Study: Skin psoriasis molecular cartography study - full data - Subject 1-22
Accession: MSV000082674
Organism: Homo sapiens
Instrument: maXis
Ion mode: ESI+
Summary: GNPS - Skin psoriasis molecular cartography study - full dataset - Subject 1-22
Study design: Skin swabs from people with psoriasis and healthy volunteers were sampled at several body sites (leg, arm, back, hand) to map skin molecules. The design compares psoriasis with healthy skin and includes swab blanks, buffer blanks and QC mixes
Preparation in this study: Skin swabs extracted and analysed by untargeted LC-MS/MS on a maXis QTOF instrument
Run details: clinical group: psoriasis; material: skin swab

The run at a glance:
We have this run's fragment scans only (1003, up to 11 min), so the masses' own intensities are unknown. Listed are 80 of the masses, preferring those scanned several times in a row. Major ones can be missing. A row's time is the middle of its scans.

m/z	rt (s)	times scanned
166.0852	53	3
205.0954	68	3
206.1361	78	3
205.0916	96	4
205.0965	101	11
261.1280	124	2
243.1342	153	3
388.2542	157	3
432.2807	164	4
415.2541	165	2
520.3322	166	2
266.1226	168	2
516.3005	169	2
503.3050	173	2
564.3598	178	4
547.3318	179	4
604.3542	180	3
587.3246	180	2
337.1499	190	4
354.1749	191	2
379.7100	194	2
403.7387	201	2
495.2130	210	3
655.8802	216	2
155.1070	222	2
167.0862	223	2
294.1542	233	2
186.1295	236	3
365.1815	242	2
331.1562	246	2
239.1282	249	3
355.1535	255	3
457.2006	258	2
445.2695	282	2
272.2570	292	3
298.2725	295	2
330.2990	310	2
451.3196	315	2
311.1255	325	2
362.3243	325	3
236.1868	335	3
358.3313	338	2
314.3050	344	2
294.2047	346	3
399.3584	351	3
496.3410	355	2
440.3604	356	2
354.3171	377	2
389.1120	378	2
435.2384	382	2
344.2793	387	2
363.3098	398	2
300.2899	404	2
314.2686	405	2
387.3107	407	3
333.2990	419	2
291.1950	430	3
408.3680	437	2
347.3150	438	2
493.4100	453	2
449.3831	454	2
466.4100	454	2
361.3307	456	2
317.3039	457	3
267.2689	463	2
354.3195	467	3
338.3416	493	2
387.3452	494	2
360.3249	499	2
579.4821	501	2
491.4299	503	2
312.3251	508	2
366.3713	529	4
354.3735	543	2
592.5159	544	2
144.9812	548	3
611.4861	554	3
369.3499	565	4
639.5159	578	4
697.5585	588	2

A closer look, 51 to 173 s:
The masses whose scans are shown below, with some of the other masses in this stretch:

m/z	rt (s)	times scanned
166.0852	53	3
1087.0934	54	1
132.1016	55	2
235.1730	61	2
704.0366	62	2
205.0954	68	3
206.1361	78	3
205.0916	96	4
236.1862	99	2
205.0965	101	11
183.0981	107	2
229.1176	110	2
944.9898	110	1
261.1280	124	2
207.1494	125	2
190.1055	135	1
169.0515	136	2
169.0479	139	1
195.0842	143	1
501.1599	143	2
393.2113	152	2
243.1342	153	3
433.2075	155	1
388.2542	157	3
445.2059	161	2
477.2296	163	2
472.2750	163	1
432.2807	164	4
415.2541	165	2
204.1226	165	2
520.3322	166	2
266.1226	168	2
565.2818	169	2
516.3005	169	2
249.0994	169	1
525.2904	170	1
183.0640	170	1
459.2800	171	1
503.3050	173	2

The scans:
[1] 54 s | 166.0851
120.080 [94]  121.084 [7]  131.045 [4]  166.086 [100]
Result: Composition C9H12NO2+; not identified further. Estimated probability 0.92.
Assigned peaks: 120.080 C8H10N+ loss of CH2O2; 166.086 precursor

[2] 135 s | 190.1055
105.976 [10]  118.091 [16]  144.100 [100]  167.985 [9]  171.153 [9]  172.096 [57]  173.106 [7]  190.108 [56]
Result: Composition C8H16NO4+; not identified further. Estimated probability 1.00.
Assigned peaks: 144.100 C7H14NO2+ loss of CH2O2; 172.096 C8H14NO3+ loss of H2O; 190.108 precursor

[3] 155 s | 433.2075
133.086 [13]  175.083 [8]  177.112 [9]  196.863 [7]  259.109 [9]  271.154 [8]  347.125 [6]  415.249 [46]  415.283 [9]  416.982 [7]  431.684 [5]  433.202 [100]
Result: Precursor loses C6H10O5 to 271.154. Small ions: 133.086 C6H13O3+.

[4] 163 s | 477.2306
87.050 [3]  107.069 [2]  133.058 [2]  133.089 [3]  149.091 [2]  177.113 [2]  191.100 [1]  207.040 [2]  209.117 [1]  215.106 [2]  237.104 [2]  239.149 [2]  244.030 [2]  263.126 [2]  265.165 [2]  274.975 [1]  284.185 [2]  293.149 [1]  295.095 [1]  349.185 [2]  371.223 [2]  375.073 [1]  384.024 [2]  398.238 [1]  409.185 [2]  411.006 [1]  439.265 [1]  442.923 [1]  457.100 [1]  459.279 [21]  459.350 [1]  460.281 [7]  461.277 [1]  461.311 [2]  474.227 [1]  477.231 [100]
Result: Small ions: 149.091 C5H13N2O3+, 107.069 C4H11O3+.

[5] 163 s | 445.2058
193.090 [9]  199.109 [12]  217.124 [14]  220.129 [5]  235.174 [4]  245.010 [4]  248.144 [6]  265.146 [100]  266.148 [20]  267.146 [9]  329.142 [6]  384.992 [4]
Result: Composition C21H33O10+; not identified further. This scan alone may not settle the call.

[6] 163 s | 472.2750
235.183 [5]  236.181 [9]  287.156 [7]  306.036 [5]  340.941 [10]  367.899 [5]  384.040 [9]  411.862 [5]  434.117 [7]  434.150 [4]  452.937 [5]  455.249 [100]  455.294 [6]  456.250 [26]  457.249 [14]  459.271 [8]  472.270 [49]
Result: Best ion formula, uncertain: C33H34N3+. Estimated probability 0.61.
Structure candidates for C33H33N3 [M+H]+, most likely first: C=C(C)c1cc(-c2ccc3c(c2)N(C)c2cc(-c4ccc(C)c(C(C)=N)c4)ccc2C3)ccc1NC: 0.15; other: 0.85
Assigned peaks: 455.249 C33H31N2+ loss of NH3; 457.249 C32H31N3+•; 472.270 precursor

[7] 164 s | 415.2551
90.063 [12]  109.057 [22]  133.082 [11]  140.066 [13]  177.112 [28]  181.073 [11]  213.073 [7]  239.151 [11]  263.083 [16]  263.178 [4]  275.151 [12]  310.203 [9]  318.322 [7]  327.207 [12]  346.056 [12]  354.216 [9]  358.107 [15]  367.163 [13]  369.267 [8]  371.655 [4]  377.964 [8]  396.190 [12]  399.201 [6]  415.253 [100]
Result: Composition C18H39O10+; not identified further. This scan alone may not settle the call. Some main peaks are unassigned, so the spectrum may be mixed.

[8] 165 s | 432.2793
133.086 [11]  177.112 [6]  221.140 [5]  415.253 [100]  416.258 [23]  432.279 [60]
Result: Likely Nonaethylene glycol, OCCOCCOCCOCCOCCOCCOCCOCCOCCO (C18H38O10, [M+NH4]+). Estimated probability 0.86.
Structure candidates for C18H38O10 [M+NH4]+, most likely first: Nonaethylene glycol, OCCOCCOCCOCCOCCOCCOCCOCCOCCO: 0.86; other: 0.14
Assigned peaks: 133.086 C6H13O3+ (*CCOCCOCCO); 177.112 C8H17O4+ (*CCOCCOCCOCCO); 415.253 C18H39O10+ loss of NH3; 432.279 precursor

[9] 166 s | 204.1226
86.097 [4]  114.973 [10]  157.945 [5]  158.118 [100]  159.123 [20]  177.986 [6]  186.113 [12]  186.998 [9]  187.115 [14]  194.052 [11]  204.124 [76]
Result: Composition C9H18NO4+; not identified further. This scan alone may not settle the call. Estimated probability 0.98.
Assigned peaks: 86.097 C5H12N+; 158.118 C8H16NO2+ loss of CH2O2; 186.113 C9H16NO3+ loss of H2O; 204.124 precursor

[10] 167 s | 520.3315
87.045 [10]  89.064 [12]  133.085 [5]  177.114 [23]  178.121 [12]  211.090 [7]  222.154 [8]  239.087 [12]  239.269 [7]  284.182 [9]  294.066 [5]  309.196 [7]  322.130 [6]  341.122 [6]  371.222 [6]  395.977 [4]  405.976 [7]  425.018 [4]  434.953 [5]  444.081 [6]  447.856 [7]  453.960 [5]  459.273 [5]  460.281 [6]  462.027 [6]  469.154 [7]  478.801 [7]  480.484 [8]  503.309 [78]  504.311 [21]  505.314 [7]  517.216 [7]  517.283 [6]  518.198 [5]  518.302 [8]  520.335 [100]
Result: Best ion formula, uncertain: C22H50NO12+. This scan alone may not settle the call.

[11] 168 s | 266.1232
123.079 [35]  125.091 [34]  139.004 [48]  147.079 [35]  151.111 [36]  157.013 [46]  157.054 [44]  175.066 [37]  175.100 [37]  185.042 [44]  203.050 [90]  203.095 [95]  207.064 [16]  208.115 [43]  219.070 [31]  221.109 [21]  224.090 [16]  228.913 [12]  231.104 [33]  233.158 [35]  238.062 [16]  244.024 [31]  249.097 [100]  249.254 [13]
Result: Composition C10H20NO7+; not identified further. This scan alone may not settle the call. Some main peaks are unassigned, so the spectrum may be mixed.

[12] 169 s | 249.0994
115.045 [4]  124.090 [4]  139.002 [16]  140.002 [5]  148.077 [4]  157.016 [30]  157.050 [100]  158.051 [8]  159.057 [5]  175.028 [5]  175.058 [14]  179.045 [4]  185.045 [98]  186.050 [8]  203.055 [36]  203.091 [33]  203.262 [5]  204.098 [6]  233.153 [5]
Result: Candidate ion formulas, none certain: C11H13N4O3+ 0.45.

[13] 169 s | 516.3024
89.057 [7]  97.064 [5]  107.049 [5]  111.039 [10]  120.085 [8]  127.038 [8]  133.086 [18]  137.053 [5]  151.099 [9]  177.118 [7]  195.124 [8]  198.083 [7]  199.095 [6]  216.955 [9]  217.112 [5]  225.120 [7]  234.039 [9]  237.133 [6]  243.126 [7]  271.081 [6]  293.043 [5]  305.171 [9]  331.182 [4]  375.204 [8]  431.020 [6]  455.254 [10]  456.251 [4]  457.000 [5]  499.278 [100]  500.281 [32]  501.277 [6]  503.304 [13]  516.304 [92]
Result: Small ions: 133.086 C6H13O3+. Candidate ion formulas, none certain: C26H43N3NaO6+ 0.13.

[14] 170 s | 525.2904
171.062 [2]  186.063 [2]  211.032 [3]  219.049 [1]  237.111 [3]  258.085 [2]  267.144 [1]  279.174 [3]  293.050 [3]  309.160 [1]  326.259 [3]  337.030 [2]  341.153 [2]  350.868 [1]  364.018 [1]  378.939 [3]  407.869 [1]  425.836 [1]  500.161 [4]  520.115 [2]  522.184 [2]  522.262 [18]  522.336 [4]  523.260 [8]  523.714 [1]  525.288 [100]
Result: Best ion formula, uncertain: C22H46NaO12+. This ion alone may not settle the call.

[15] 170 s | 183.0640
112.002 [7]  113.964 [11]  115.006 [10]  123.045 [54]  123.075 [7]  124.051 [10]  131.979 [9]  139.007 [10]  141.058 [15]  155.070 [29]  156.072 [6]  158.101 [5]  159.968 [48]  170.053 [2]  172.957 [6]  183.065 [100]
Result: Ion C9H11O4+, likely [M+H]+ of C9H10O4; structure open.

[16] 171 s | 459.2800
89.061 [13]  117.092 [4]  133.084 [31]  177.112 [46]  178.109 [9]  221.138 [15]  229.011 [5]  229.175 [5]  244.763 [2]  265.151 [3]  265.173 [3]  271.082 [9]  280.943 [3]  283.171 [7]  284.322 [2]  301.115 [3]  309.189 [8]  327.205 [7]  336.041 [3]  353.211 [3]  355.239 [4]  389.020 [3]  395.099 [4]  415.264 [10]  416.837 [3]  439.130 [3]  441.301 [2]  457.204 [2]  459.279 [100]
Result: Likely decaethylene glycol, OCCOCCOCCOCCOCCOCCOCCOCCOCCOCCO (C20H42O11, [M+H]+). Estimated probability 0.82.
Structure candidates for C20H42O11 [M+H]+, most likely first: decaethylene glycol, OCCOCCOCCOCCOCCOCCOCCOCCOCCOCCO: 0.82; COC(COCCOCCOCCOCCOCCOCCOCCOCCO)OC: 0.07; CCOC(O)COCCOCCOCCOCCOCCOCCOCCOCCO: 0.03; other: 0.08
Assigned peaks: 89.061 C4H9O2+ (*CCOCCO); 117.092 C6H13O2+; 177.112 C8H17O4+ (*CCOCCOCCOCCO); 221.138 C10H21O5+ (*CCOCCOCCOCCOCCO); 301.115 C10H21O10+; 309.189 C14H29O7+ (*CCOCCOCCOCCOCCOCCOCCO); 459.279 precursor

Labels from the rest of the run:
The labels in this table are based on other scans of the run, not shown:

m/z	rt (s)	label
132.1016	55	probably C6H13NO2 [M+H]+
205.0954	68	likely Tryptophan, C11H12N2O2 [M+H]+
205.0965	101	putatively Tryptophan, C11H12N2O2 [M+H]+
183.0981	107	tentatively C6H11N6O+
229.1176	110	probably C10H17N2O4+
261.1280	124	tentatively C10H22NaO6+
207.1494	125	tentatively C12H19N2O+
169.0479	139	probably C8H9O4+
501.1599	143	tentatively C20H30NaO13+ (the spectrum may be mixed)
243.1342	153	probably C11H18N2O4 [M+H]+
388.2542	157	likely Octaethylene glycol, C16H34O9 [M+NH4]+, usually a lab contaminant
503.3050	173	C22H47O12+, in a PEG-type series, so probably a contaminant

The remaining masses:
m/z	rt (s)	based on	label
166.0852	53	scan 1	C9H12NO2+
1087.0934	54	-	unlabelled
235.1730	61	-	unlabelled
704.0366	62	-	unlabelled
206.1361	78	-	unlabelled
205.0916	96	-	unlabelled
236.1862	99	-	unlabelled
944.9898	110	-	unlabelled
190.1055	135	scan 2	C8H16NO4+
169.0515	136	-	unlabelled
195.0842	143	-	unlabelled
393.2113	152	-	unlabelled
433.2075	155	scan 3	unlabelled
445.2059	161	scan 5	probably C21H33O10+
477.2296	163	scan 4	unlabelled
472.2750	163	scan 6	tentatively C33H34N3+
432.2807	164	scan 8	likely Nonaethylene glycol, C18H38O10 [M+NH4]+, usually a lab contaminant
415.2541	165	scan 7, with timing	probably [M+H]+ of the molecule that gives 432.2807 (likely Nonaethylene glycol), usually a lab contaminant
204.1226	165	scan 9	probably C9H18NO4+
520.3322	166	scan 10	tentatively C22H50NO12+, in a PEG-type series, so probably a contaminant
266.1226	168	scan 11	probably C10H20NO7+ (the spectrum may be mixed)
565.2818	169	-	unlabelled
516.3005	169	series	likely an ethoxylated polymer, one of a series with steps of C2H4O
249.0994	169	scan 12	unlabelled
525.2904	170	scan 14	tentatively C22H46NaO12+
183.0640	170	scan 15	probably C9H10O4 [M+H]+
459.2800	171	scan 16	likely decaethylene glycol, C20H42O11 [M+H]+, usually a lab contaminant

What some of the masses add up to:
- At 164 s, 2 masses probably come from one molecule, likely Nonaethylene glycol (C18H38O10), usually a lab contaminant: 432.2807 [M+NH4]+ and 415.2541 [M+H]+.